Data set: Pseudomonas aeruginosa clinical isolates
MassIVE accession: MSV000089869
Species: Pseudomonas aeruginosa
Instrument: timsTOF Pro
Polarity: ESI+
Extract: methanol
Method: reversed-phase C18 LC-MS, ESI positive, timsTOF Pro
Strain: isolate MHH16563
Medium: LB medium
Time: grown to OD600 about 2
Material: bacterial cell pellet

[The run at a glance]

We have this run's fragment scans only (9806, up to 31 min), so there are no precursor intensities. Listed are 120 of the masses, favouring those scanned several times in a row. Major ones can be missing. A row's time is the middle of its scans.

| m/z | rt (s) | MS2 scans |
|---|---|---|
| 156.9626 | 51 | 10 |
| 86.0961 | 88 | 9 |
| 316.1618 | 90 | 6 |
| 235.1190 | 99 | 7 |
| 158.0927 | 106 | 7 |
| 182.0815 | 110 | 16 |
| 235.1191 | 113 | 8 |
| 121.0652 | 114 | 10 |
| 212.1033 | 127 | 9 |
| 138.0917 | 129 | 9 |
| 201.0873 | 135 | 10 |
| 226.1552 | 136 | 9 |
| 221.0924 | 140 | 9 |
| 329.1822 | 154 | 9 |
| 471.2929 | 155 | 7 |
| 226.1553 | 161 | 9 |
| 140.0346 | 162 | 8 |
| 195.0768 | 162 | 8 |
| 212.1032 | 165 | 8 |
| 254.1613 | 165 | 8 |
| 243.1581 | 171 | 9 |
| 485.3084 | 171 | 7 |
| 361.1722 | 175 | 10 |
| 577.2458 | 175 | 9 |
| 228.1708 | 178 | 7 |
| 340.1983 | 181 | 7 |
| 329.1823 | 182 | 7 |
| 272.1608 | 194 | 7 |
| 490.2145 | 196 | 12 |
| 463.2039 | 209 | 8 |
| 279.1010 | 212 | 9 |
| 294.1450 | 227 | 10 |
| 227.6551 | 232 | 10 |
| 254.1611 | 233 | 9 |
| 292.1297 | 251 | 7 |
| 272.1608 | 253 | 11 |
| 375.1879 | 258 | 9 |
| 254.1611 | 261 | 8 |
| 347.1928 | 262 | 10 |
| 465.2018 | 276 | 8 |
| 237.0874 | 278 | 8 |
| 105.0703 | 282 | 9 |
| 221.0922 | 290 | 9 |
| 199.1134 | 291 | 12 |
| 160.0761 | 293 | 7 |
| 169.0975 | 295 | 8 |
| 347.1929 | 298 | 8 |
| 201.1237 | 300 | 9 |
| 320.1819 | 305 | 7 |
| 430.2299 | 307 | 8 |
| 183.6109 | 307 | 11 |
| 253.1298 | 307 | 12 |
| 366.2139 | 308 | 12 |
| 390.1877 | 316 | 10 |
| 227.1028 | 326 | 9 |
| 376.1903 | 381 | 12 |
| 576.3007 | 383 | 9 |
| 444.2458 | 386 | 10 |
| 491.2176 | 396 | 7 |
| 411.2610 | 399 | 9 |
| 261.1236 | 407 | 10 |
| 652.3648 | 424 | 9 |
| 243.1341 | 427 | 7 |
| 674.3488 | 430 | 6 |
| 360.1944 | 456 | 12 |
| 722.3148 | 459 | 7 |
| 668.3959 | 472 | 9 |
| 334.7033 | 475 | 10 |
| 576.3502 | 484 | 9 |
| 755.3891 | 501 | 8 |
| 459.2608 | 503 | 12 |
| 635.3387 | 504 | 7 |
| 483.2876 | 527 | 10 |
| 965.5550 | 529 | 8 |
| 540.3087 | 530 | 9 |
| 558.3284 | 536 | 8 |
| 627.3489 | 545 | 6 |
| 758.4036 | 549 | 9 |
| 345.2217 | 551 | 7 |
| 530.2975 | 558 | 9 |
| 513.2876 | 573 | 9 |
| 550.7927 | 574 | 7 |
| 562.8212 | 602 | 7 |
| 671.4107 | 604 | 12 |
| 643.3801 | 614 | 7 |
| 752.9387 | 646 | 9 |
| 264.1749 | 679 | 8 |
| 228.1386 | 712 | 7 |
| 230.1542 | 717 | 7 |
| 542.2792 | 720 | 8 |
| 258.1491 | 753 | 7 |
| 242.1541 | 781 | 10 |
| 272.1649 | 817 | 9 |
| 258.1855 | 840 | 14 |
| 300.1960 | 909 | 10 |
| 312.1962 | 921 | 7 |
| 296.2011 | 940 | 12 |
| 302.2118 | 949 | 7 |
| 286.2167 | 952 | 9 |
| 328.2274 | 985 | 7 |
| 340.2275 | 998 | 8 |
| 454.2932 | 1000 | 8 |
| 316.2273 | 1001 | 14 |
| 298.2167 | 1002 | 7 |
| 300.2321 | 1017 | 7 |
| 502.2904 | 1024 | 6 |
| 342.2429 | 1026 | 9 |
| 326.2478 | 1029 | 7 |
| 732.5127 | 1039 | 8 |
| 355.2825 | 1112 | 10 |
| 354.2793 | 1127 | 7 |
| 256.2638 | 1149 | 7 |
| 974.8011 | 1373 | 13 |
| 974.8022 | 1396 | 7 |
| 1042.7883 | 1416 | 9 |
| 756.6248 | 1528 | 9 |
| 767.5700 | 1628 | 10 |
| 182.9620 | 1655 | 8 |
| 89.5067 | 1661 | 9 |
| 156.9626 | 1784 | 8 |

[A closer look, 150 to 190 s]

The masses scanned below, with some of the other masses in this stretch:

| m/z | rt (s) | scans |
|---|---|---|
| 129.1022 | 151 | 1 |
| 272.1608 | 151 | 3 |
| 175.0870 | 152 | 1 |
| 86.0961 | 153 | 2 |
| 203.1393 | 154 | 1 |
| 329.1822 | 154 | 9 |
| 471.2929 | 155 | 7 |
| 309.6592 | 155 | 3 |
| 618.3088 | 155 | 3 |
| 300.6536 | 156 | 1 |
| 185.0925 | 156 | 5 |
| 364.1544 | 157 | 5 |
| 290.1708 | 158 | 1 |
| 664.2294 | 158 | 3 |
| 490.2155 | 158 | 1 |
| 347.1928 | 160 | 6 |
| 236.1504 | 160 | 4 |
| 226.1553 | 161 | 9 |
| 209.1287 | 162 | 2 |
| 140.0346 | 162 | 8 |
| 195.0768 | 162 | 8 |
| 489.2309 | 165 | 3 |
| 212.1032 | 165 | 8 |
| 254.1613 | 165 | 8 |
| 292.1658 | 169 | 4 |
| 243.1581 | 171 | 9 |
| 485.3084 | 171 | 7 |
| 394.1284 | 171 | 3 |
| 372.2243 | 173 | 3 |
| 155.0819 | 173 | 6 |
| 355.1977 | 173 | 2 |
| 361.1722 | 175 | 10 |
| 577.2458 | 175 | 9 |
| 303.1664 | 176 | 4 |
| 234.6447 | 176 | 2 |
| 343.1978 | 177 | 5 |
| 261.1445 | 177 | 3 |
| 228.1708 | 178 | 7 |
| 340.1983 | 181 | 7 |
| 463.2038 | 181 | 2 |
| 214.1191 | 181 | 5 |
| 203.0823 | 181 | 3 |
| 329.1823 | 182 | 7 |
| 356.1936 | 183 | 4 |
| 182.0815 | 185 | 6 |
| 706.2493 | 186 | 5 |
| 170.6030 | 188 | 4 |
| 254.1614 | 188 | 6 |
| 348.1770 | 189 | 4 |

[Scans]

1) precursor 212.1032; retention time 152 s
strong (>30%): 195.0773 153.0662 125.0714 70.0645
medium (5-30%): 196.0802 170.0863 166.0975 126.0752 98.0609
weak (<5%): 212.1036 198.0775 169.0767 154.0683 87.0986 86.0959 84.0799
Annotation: Ion C9H14N3O3+, likely [M+H]+ of C9H13N3O3; structure open. Confidence 0.95. Class: Carboxylic acids and derivatives.
Chance of each structure for C9H13N3O3 [M+H]+:
- NC(=O)CC1NC(=O)C2CCCN2C1=O (in silico), p=0.12
- something else, p=0.88
Peak formulas, by exact mass:
- 70.0645 C4H8N+
- 98.0609 C5H8NO+
- 125.0714 C6H9N2O+ loss of C3H5NO2
- 153.0662 C7H9N2O2+ loss of C2H5NO
- 166.0975 C8H12N3O+ loss of CH2O2
- 195.0773 C9H11N2O3+ loss of NH3
- 212.1036 C9H14N3O3+ precursor

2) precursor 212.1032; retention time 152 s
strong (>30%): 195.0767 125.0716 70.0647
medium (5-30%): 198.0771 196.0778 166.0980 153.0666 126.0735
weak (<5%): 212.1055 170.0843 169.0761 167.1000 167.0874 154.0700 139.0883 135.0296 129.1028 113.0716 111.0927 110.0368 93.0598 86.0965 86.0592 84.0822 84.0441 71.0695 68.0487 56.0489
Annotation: Ion C9H14N3O3+, likely [M+H]+ of C9H13N3O3; structure open. Confidence 0.94. Class: Carboxylic acids and derivatives.
Chance of each structure for C9H13N3O3 [M+H]+:
- NC(=O)CC1NC(=O)C2CCCN2C1=O (in silico), p=0.12
- something else, p=0.88
Peak formulas, by exact mass:
- 70.0647 C4H8N+
- 125.0716 C6H9N2O+ loss of C3H5NO2
- 153.0666 C7H9N2O2+ loss of C2H5NO
- 166.0980 C8H12N3O+ loss of CH2O2
- 195.0767 C9H11N2O3+ loss of NH3
- 212.1055 C9H14N3O3+ precursor

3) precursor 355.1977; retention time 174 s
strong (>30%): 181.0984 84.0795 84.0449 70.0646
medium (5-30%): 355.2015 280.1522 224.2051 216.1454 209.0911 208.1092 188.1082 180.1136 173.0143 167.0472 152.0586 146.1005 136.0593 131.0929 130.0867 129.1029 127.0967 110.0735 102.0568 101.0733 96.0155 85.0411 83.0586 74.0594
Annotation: [M+H]+ of C16H26N4O5; a weak lead is PyroGlu-Pro-Lys, NCCCCC(NC(=O)C1CCCN1C(=O)C1CCC(=O)N1)C(=O)O or something close to it. Confidence 0.58.
Chance of each structure for C16H26N4O5 [M+H]+:
- PyroGlu-Pro-Lys, NCCCCC(NC(=O)C1CCCN1C(=O)C1CCC(=O)N1)C(=O)O, p=0.41
- C=CC(=O)NCC(=O)N1CCCC1C(=O)NC(CCCCN)C(=O)O (in silico), p=0.03
- something else, p=0.56
Peak formulas, by exact mass:
- 70.0646 C4H8N+
- 74.0594 C3H8NO+
- 84.0449 C4H6NO+
- 129.1029 C6H13N2O+
- 130.0867 C6H12NO2+
- 131.0929 C4H11N4O+
- 152.0586 C7H8N2O2+•
- 180.1136 C9H14N3O+
- 181.0984 C9H13N2O2+
- 188.1082 C12H14NO+
- 208.1092 C10H14N3O2+
- 355.2015 C16H27N4O5+ precursor

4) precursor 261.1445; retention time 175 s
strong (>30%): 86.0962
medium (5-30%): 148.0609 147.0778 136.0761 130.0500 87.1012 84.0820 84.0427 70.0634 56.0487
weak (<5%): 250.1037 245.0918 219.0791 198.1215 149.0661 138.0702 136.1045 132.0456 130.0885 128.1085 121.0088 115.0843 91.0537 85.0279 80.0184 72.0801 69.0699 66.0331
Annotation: [M+H]+ of C11H20N2O5; a weak lead is Leu-Glu, CC(C)CC(N)C(=O)NC(CCC(=O)O)C(=O)O or something close to it. Confidence 0.54. Class: Carboxylic acids and derivatives. A better scan would help confirm this.
Chance of each structure for C11H20N2O5 [M+H]+:
- Leu-Glu, CC(C)CC(N)C(=O)NC(CCC(=O)O)C(=O)O, p=0.08
- gamma-Glutamylleucine, CC(C)CC(NC(=O)CCC(N)C(=O)O)C(=O)O, p=0.03
- something else, p=0.89
Peak formulas, by exact mass:
- 56.0487 C3H6N+
- 72.0801 C4H10N+
- 85.0279 C4H5O2+
- 86.0962 C5H12N+
- 130.0500 C5H8NO3+
- 136.0761 C8H10NO+
- 148.0609 C5H10NO4+

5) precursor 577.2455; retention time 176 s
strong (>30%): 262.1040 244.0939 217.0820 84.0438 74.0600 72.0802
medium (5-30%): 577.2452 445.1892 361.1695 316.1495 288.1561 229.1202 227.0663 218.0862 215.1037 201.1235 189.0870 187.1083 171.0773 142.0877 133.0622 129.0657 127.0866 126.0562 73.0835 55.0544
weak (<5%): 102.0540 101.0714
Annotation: Ion C22H37N6O12+, likely [M+H]+ of C22H36N6O12; structure open. Confidence 0.89.
Chance of each structure for C22H36N6O12 [M+H]+:
- CC(C)C(NC(=O)C(CC(=O)O)NC(=O)C(N)C(C)O)C(=O)NC(CCC(=O)O)C(=O)NC(CC(N)=O)C(=O)O (in silico), p=0.10
- something else, p=0.90
Peak formulas, by exact mass:
- 55.0544 C4H7+
- 72.0802 C4H10N+
- 74.0600 C3H8NO+
- 84.0438 C4H6NO+
- 101.0714 C4H9N2O+
- 127.0866 C6H11N2O+
- 129.0657 C5H9N2O2+
- 171.0773 C7H11N2O3+
- 187.1083 C8H15N2O3+
- 189.0870 C7H13N2O4+
- 201.1235 C9H17N2O3+
- 217.0820 C8H13N2O5+
- 227.0663 C9H11N2O5+
- 229.1202 C11H13N6+
- 244.0939 C9H14N3O5+
- 262.1040 C9H16N3O6+
- 288.1561 C12H22N3O5+
- 445.1892 C13H29N6O11+
- 577.2452 C22H37N6O12+ precursor

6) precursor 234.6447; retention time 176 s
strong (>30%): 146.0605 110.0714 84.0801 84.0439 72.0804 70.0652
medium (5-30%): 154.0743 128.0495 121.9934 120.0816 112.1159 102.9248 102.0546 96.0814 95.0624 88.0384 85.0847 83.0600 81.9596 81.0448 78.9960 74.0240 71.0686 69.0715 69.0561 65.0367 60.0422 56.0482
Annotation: No formula scored well. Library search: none.

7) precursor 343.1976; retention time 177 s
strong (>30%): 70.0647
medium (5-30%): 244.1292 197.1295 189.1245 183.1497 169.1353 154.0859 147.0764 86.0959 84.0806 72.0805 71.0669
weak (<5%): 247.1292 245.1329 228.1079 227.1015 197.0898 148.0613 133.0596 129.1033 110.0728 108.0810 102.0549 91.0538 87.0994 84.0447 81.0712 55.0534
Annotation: [M+H]+ of C15H26N4O5; a weak lead is Val-Pro-Gln, CC(C)C(N)C(=O)N1CCCC1C(=O)NC(CCC(N)=O)C(=O)O or something close to it. Confidence 0.55. Class: Carboxylic acids and derivatives.
Peak formulas, by exact mass:
- 55.0534 C4H7+
- 70.0647 C4H8N+
- 72.0805 C4H10N+
- 84.0447 C4H6NO+
- 84.0806 C5H10N+
- 86.0959 C5H12N+
- 108.0810 C7H10N+
- 147.0764 C5H11N2O3+
- 154.0859 C8H12NO2+
- 183.1497 C10H19N2O+
- 189.1245 C8H17N2O3+
- 197.1295 C10H17N2O2+
- 244.1292 C10H18N3O4+ loss of C5H9NO

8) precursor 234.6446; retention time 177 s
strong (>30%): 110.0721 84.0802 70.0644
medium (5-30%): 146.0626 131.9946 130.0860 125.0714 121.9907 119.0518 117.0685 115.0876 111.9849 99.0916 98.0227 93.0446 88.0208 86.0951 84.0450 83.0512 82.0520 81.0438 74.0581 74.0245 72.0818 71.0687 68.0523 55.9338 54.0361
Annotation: No formula scored well. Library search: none.

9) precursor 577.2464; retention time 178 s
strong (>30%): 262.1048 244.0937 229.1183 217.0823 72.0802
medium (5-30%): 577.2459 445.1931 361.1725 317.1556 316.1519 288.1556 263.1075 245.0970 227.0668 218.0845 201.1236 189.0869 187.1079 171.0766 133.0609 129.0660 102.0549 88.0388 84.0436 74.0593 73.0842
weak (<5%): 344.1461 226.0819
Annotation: Ion C22H37N6O12+, likely [M+H]+ of C22H36N6O12; structure open. Confidence 0.89.
Chance of each structure for C22H36N6O12 [M+H]+:
- CC(C)C(NC(=O)C(CC(=O)O)NC(=O)C(N)C(C)O)C(=O)NC(CCC(=O)O)C(=O)NC(CC(N)=O)C(=O)O (in silico), p=0.10
- something else, p=0.90
Peak formulas, by exact mass:
- 72.0802 C4H10N+
- 74.0593 C3H8NO+
- 88.0388 C3H6NO2+
- 102.0549 C4H8NO2+
- 129.0660 C5H9N2O2+
- 133.0609 C4H9N2O3+
- 171.0766 C7H11N2O3+
- 187.1079 C8H15N2O3+
- 189.0869 C7H13N2O4+
- 201.1236 C9H17N2O3+
- 217.0823 C8H13N2O5+
- 226.0819 C9H12N3O4+
- 227.0668 C9H11N2O5+
- 229.1183 C10H17N2O4+
- 244.0937 C9H14N3O5+
- 288.1556 C12H22N3O5+
- 344.1461 C14H22N3O7+
- 445.1931 C18H29N4O9+
- 577.2459 C22H37N6O12+ precursor

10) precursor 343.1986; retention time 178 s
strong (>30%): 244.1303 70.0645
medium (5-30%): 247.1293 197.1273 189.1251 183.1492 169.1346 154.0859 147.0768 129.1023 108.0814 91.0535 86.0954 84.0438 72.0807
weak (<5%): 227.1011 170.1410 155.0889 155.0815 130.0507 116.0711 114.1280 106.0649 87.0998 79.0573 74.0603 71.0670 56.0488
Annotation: [M+H]+ of C15H26N4O5; a weak lead is Val-Pro-Gln, CC(C)C(N)C(=O)N1CCCC1C(=O)NC(CCC(N)=O)C(=O)O or something close to it. Confidence 0.55. Class: Carboxylic acids and derivatives.
Peak formulas, by exact mass:
- 70.0645 C4H8N+
- 72.0807 C4H10N+
- 84.0438 C4H6NO+
- 91.0535 C7H7+
- 108.0814 C7H10N+
- 129.1023 C6H13N2O+
- 147.0768 C5H11N2O3+
- 154.0859 C8H12NO2+
- 169.1346 C9H17N2O+
- 183.1492 C10H19N2O+
- 244.1303 C10H18N3O4+ loss of C5H9NO
- 247.1293 C10H19N2O5+ loss of C5H8N2

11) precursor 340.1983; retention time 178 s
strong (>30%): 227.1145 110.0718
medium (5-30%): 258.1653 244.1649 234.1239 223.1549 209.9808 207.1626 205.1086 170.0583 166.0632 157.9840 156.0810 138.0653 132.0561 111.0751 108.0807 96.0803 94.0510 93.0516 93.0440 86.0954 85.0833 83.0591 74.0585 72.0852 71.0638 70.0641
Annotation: Ion C15H26N5O4+, likely [M+H]+ of C15H25N5O4; structure open. Confidence 0.76.
Chance of each structure for C15H25N5O4 [M+H]+:
- CCC(C)C(NC(=O)C(N)Cc1cnc[nH]1)C(=O)NC(C)C(=O)O, p=0.09
- CC(C)CC(N)C(=O)NC(Cc1cnc[nH]1)C(=O)NC(C)C(=O)O, p=0.08
- CCC(C)C(N)C(=O)NC(Cc1cnc[nH]1)C(=O)NC(C)C(=O)O, p=0.08
- CC(C)CC(N)C(=O)NC(C)C(=O)NC(Cc1cnc[nH]1)C(=O)O, p=0.05
- something else, p=0.70
Peak formulas, by exact mass:
- 93.0440 C5H5N2+
- 94.0510 C2H8NO3+
- 96.0803 C6H10N+
- 108.0807 C7H10N+
- 110.0718 C5H8N3+
- 132.0561 C7H6N3+
- 156.0810 C11H10N+
- 166.0632 C9H10O3+•
- 205.1086 C10H13N4O+
- 223.1549 C11H19N4O+
- 227.1145 C9H15N4O3+
- 234.1239 C12H16N3O2+

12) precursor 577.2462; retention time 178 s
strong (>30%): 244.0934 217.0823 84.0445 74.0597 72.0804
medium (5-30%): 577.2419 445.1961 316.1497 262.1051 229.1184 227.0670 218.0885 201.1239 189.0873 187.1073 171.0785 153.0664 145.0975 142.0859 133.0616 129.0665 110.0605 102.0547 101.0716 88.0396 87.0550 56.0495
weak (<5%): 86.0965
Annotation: Ion C22H37N6O12+, likely [M+H]+ of C22H36N6O12; structure open. Confidence 0.89.
Chance of each structure for C22H36N6O12 [M+H]+:
- CC(C)C(NC(=O)C(CC(=O)O)NC(=O)C(N)C(C)O)C(=O)NC(CCC(=O)O)C(=O)NC(CC(N)=O)C(=O)O (in silico), p=0.10
- something else, p=0.90
Peak formulas, by exact mass:
- 56.0495 C3H6N+
- 72.0804 C4H10N+
- 74.0597 C3H8NO+
- 84.0445 C4H6NO+
- 86.0965 C5H12N+
- 87.0550 C3H7N2O+
- 88.0396 C3H6NO2+
- 101.0716 C4H9N2O+
- 102.0547 C4H8NO2+
- 110.0605 C6H8NO+
- 129.0665 C5H9N2O2+
- 133.0616 C4H9N2O3+
- 142.0859 C7H12NO2+
- 145.0975 C6H13N2O2+
- 153.0664 C7H9N2O2+
- 171.0785 C10H9N3+•
- 187.1073 C8H15N2O3+
- 189.0873 C7H13N2O4+
- 201.1239 C9H17N2O3+
- 217.0823 C8H13N2O5+
- 229.1184 C10H17N2O4+
- 244.0934 C9H14N3O5+
- 577.2419 C22H37N6O12+ precursor

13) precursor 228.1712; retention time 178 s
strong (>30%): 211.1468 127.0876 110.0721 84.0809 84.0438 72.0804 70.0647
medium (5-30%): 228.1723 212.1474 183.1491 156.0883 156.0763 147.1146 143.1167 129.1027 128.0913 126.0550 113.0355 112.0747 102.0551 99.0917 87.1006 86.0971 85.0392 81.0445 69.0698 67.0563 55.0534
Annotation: Tentative composition C11H22N3O2+. Confidence 0.69.
Peak formulas, by exact mass:
- 55.0534 C4H7+
- 69.0698 C5H9+
- 70.0647 C4H8N+
- 72.0804 C4H10N+
- 81.0445 C4H5N2+
- 84.0438 C4H6NO+
- 84.0809 C5H10N+
- 85.0392 C3H5N2O+
- 86.0971 C5H12N+
- 99.0917 C5H11N2+
- 102.0551 C4H8NO2+
- 110.0721 C5H8N3+
- 113.0355 C4H5N2O2+
- 126.0550 C6H8NO2+
- 127.0876 C6H11N2O+
- 129.1027 C6H13N2O+ loss of C5H9NO
- 156.0763 C6H10N3O2+ loss of C5H12
- 183.1491 C10H19N2O+ loss of CH3NO
- 228.1723 C11H22N3O2+ precursor

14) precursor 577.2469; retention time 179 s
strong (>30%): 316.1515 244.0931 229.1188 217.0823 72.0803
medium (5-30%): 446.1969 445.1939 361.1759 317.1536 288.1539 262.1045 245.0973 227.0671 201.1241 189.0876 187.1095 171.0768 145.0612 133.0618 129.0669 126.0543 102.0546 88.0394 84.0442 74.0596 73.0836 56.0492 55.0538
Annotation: Ion C22H37N6O12+, likely [M+H]+ of C22H36N6O12; structure open. Confidence 0.89.
Chance of each structure for C22H36N6O12 [M+H]+:
- CC(C)C(NC(=O)C(CC(=O)O)NC(=O)C(N)C(C)O)C(=O)NC(CCC(=O)O)C(=O)NC(CC(N)=O)C(=O)O (in silico), p=0.10
- something else, p=0.90
Peak formulas, by exact mass:
- 55.0538 C4H7+
- 56.0492 C3H6N+
- 72.0803 C4H10N+
- 74.0596 C3H8NO+
- 84.0442 C4H6NO+
- 88.0394 C3H6NO2+
- 102.0546 C4H8NO2+
- 126.0543 C6H8NO2+
- 129.0669 C5H9N2O2+
- 133.0618 C4H9N2O3+
- 145.0612 C5H9N2O3+
- 171.0768 C7H11N2O3+
- 189.0876 C7H13N2O4+
- 201.1241 C9H17N2O3+
- 217.0823 C8H13N2O5+
- 229.1188 C10H17N2O4+
- 244.0931 C9H14N3O5+
- 262.1045 C9H16N3O6+
- 316.1515 C13H22N3O6+
- 361.1759 C19H25N2O5+
- 445.1939 C18H29N4O9+

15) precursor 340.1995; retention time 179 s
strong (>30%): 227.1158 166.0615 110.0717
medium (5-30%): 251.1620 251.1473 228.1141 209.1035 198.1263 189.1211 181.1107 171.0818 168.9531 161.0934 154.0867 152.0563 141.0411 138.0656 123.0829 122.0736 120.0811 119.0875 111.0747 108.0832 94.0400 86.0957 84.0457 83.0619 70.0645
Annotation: The ion is C15H26N5O4+. A better scan would help confirm this. Confidence 0.90.
Chance of each structure for C15H25N5O4 [M+H]+:
- CCC(C)C(N)C(=O)NC(Cc1cnc[nH]1)C(=O)NC(C)C(=O)O, p=0.11
- CC(C)CC(N)C(=O)NC(Cc1cnc[nH]1)C(=O)NC(C)C(=O)O, p=0.06
- CCC(C)C(NC(=O)C(N)Cc1cnc[nH]1)C(=O)NC(C)C(=O)O, p=0.06
- CCC(C)C(NC(=O)C(C)NC(=O)C(N)Cc1cnc[nH]1)C(=O)O, p=0.06
- CC(C)CC(N)C(=O)NC(C)C(=O)NC(Cc1cnc[nH]1)C(=O)O, p=0.04
- something else, p=0.67
Peak formulas, by exact mass:
- 70.0645 C4H8N+
- 86.0957 C5H12N+
- 94.0400 C4H4N3+
- 110.0717 C5H8N3+
- 120.0811 C8H10N+
- 138.0656 C6H8N3O+
- 141.0411 C4H5N4O2+
- 152.0563 C5H6N5O+
- 154.0867 C8H12NO2+
- 166.0615 C7H8N3O2+
- 209.1035 C9H13N4O2+
- 227.1158 C11H17NO4+•
- 228.1141 C13H14N3O+

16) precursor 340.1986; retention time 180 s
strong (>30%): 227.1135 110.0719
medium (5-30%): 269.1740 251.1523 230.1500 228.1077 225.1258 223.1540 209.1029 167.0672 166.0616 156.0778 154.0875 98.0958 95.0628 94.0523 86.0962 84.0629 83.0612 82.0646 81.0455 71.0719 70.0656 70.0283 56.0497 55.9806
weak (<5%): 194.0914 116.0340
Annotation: Ion C15H26N5O4+, likely [M+H]+ of C15H25N5O4; structure open. Confidence 0.83.
Chance of each structure for C15H25N5O4 [M+H]+:
- CCC(C)C(NC(=O)C(N)Cc1cnc[nH]1)C(=O)NC(C)C(=O)O, p=0.10
- CC(C)CC(N)C(=O)NC(Cc1cnc[nH]1)C(=O)NC(C)C(=O)O, p=0.07
- CCC(C)C(N)C(=O)NC(Cc1cnc[nH]1)C(=O)NC(C)C(=O)O, p=0.07
- CCC(C)C(NC(=O)C(C)NC(=O)C(N)Cc1cnc[nH]1)C(=O)O, p=0.06
- CC(C)CC(N)C(=O)NC(C)C(=O)NC(Cc1cnc[nH]1)C(=O)O, p=0.06
- something else, p=0.64
Peak formulas, by exact mass:
- 56.0497 C3H6N+
- 70.0283 C3H4NO+
- 70.0656 C4H8N+
- 81.0455 C4H5N2+
- 82.0646 C5H8N+
- 83.0612 C4H7N2+
- 86.0962 C5H12N+
- 98.0958 C6H12N+
- 110.0719 C5H8N3+
- 116.0340 C4H6NO3+
- 154.0875 C8H12NO2+
- 156.0778 C6H10N3O2+
- 166.0616 C7H8N3O2+
- 209.1029 C9H13N4O2+
- 227.1135 C9H15N4O3+
- 230.1500 C10H20N3O3+

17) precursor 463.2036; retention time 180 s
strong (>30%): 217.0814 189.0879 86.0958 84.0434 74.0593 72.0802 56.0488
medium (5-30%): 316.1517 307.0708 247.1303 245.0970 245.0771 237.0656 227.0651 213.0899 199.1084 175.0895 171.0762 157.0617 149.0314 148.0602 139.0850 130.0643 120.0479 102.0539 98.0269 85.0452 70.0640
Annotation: Tentative composition C18H31N4O10+. Confidence 0.64.
Chance of each structure for C18H30N4O10 [M+H]+:
- CC(C)C(NC(=O)C(CC(=O)O)NC(=O)C(CO)N(C)C(=O)C(N)CCC(=O)O)C(=O)O, p=0.10
- CC(C)C(NC(=O)C(CC(=O)O)N(C)C(=O)C(CO)NC(=O)C(N)CCC(=O)O)C(=O)O, p=0.09
- CC(C)C(NC(=O)C(CCC(=O)O)NC(=O)C(N)CO)C(=O)NC(CCC(=O)O)C(=O)O (in silico), p=0.03
- something else, p=0.78
Peak formulas, by exact mass:
- 56.0488 C3H6N+
- 72.0802 C4H10N+
- 74.0593 C3H8NO+
- 86.0958 C5H12N+
- 148.0602 C5H10NO4+
- 157.0617 C6H9N2O3+
- 171.0762 C7H11N2O3+
- 189.0879 C7H13N2O4+
- 199.1084 C9H15N2O3+
- 213.0899 C12H11N3O+•
- 217.0814 C8H13N2O5+
- 237.0656 C14H9N2O2+
- 245.0771 C9H13N2O6+
- 247.1303 C10H19N2O5+
- 316.1517 C13H22N3O6+

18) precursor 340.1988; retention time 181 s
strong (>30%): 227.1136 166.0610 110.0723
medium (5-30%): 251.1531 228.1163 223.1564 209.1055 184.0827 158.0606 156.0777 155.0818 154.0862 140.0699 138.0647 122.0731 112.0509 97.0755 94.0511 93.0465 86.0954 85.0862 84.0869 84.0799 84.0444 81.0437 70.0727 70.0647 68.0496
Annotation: [M+H]+ of C15H25N5O4; a weak lead is CCC(C)C(N)C(=O)NC(Cc1cnc[nH]1)C(=O)NC(C)C(=O)O or something close to it. Confidence 0.51. Class: Polypeptides.
Chance of each structure for C15H25N5O4 [M+H]+:
- CCC(C)C(N)C(=O)NC(Cc1cnc[nH]1)C(=O)NC(C)C(=O)O, p=0.07
- CC(C)CC(N)C(=O)NC(Cc1cnc[nH]1)C(=O)NC(C)C(=O)O, p=0.05
- something else, p=0.88
Peak formulas, by exact mass:
- 68.0496 C4H6N+
- 70.0647 C4H8N+
- 84.0444 C4H6NO+
- 97.0755 C5H9N2+
- 110.0723 C5H8N3+
- 112.0509 C4H6N3O+
- 154.0862 C8H12NO2+
- 155.0818 C7H11N2O2+
- 156.0777 C6H10N3O2+
- 158.0606 C10H8NO+
- 166.0610 C7H8N3O2+
- 184.0827 C6H10N5O2+
- 223.1564 C11H19N4O+
- 227.1136 C9H15N4O3+

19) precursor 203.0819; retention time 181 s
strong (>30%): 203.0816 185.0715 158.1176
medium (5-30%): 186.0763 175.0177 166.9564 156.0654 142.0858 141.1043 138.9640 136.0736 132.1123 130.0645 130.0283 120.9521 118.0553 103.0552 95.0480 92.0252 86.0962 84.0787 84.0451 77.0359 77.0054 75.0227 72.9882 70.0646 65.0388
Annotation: The ion is C11H11N2O2+. May be an in-source fragment.

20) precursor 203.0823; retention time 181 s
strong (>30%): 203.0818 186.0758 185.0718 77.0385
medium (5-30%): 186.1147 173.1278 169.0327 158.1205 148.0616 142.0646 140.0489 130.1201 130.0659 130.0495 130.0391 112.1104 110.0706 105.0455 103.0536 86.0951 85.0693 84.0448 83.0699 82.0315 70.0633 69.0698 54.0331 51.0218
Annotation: Tentative composition C11H11N2O2+. May be an in-source fragment.

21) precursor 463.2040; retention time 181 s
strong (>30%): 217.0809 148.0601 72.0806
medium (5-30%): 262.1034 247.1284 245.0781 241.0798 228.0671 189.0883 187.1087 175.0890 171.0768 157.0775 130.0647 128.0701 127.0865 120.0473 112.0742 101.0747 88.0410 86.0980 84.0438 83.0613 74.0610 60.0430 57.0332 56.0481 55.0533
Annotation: Ion C18H31N4O10+, likely [M+H]+ of C18H30N4O10; structure open. A better scan would help confirm this. Confidence 0.87.
Peak formulas, by exact mass:
- 57.0332 C3H5O+
- 72.0806 C4H10N+
- 74.0610 C3H8NO+
- 83.0613 C4H7N2+
- 84.0438 C4H6NO+
- 127.0865 C6H11N2O+
- 128.0701 C6H10NO2+
- 130.0647 C9H8N+
- 148.0601 C5H10NO4+
- 171.0768 C7H11N2O3+
- 187.1087 C8H15N2O3+
- 245.0781 C9H13N2O6+
- 247.1284 C10H19N2O5+
- 262.1034 C9H16N3O6+

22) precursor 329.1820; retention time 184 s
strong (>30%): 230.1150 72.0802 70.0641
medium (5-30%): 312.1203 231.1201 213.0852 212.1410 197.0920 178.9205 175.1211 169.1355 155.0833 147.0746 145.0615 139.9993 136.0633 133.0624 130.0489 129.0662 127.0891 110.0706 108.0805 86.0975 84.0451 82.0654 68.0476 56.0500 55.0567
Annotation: Ion C14H25N4O5+, likely [M+H]+ of C14H24N4O5; structure open. Confidence 0.93.
Chance of each structure for C14H24N4O5 [M+H]+:
- Val-Pro-Asn, CC(C)C(N)C(=O)N1CCCC1C(=O)NC(CC(N)=O)C(=O)O, p=0.59
- something else, p=0.41
Peak formulas, by exact mass:
- 56.0500 C3H6N+
- 72.0802 C4H10N+
- 82.0654 C5H8N+
- 84.0451 C4H6NO+
- 86.0975 C5H12N+
- 108.0805 C7H10N+
- 110.0706 C5H8N3+
- 129.0662 C5H9N2O2+
- 136.0633 C7H8N2O+•
- 145.0615 C5H9N2O3+
- 197.0920 C9H13N2O3+

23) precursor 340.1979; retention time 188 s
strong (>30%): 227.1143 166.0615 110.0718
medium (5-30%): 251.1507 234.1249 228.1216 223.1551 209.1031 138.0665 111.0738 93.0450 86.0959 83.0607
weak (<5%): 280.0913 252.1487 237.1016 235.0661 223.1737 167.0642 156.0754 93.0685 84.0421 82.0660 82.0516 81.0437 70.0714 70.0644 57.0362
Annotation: [M+H]+ of C15H25N5O4; a weak lead is CCC(C)C(N)C(=O)NC(Cc1cnc[nH]1)C(=O)NC(C)C(=O)O or something close to it. Confidence 0.52. Class: Polypeptides.
Chance of each structure for C15H25N5O4 [M+H]+:
- CCC(C)C(N)C(=O)NC(Cc1cnc[nH]1)C(=O)NC(C)C(=O)O, p=0.46
- CC(C)CC(N)C(=O)NC(Cc1cnc[nH]1)C(=O)NC(C)C(=O)O, p=0.04
- something else, p=0.50
Peak formulas, by exact mass:
- 83.0607 C4H7N2+
- 86.0959 C5H12N+
- 93.0450 C5H5N2+
- 110.0718 C5H8N3+
- 138.0665 C6H8N3O+
- 166.0615 C7H8N3O2+
- 209.1031 C9H13N4O2+
- 223.1551 C11H19N4O+
- 227.1143 C9H15N4O3+
- 234.1249 C12H16N3O2+
- 251.1507 C12H19N4O2+ loss of C3H7NO2

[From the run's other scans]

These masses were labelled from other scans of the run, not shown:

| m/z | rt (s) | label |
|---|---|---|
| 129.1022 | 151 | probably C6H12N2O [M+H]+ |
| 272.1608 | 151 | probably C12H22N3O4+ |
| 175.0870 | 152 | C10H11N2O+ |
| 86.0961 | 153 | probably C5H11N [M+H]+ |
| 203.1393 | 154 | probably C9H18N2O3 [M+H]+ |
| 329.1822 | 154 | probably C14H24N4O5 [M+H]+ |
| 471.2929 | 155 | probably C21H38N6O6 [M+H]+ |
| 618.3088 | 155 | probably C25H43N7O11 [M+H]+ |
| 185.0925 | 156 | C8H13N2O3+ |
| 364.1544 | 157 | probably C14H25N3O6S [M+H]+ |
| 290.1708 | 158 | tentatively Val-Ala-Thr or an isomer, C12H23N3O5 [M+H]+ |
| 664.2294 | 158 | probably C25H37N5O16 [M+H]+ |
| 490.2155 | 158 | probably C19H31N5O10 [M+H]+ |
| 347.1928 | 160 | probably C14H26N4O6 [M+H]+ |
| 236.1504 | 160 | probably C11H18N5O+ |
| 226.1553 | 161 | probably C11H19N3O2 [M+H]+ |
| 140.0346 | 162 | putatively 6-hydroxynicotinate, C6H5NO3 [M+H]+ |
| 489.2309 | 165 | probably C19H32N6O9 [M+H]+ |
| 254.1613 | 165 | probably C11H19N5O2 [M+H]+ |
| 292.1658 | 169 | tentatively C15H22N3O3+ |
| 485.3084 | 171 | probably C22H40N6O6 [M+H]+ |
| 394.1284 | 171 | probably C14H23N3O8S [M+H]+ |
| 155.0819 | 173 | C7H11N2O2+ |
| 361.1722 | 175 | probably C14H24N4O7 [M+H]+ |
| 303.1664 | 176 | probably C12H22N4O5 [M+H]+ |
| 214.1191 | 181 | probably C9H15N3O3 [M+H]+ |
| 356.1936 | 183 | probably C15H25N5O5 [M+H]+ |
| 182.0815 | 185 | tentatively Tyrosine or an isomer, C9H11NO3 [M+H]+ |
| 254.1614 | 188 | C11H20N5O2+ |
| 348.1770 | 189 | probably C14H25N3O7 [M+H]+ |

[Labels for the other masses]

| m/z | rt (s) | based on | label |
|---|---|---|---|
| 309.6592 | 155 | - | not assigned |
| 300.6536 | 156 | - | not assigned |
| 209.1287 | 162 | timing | probably [M+H-NH3]+ of the molecule that gives 226.1553 (C11H19N3O2) |
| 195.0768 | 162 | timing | probably [M+H-NH3]+ of the molecule that gives 212.1032 (C9H13N3O3) |
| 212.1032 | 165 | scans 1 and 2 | probably C9H13N3O3 [M+H]+ |
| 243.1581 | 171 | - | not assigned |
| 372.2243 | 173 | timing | probably [M+NH4]+ of the molecule that gives 355.1977 (tentatively PyroGlu-Pro-Lys or an isomer) |
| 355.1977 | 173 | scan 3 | tentatively PyroGlu-Pro-Lys or an isomer, C16H26N4O5 [M+H]+ |
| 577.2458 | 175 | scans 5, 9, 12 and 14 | probably C22H36N6O12 [M+H]+ |
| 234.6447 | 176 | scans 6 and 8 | not assigned |
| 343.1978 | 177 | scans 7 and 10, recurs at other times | tentatively Val-Pro-Gln or an isomer, C15H26N4O5 [M+H]+ (perhaps background, or a peak's tail) |
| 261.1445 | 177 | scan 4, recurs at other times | tentatively Leu-Glu or an isomer, C11H20N2O5 [M+H]+ (perhaps background, or a peak's tail) |
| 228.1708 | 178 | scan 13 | tentatively C11H22N3O2+ |
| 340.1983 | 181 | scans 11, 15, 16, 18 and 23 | tentatively CCC(C)C(N)C(=O)NC(Cc1cnc[nH]1)C(=O)NC(C)C(=O)O or an isomer, C15H25N5O4 [M+H]+ |
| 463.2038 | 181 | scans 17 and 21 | probably C18H30N4O10 [M+H]+ |
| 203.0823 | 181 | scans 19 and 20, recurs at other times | probably C11H11N2O2+ (perhaps background, or a peak's tail) |
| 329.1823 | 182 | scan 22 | probably C14H24N4O5 [M+H]+ |
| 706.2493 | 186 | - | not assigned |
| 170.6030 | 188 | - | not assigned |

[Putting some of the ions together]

- At 161 s, 2 masses probably come from one molecule, C11H19N3O2: 226.1553 [M+H]+ and 209.1287 [M+H-NH3]+.
- At 165 s, 2 masses probably come from one molecule, C9H13N3O3: 212.1032 [M+H]+ and 195.0768 [M+H-NH3]+.
- At 173 s, 2 masses probably come from one molecule, tentatively PyroGlu-Pro-Lys or an isomer (C16H26N4O5): 355.1977 [M+H]+ and 372.2243 [M+NH4]+.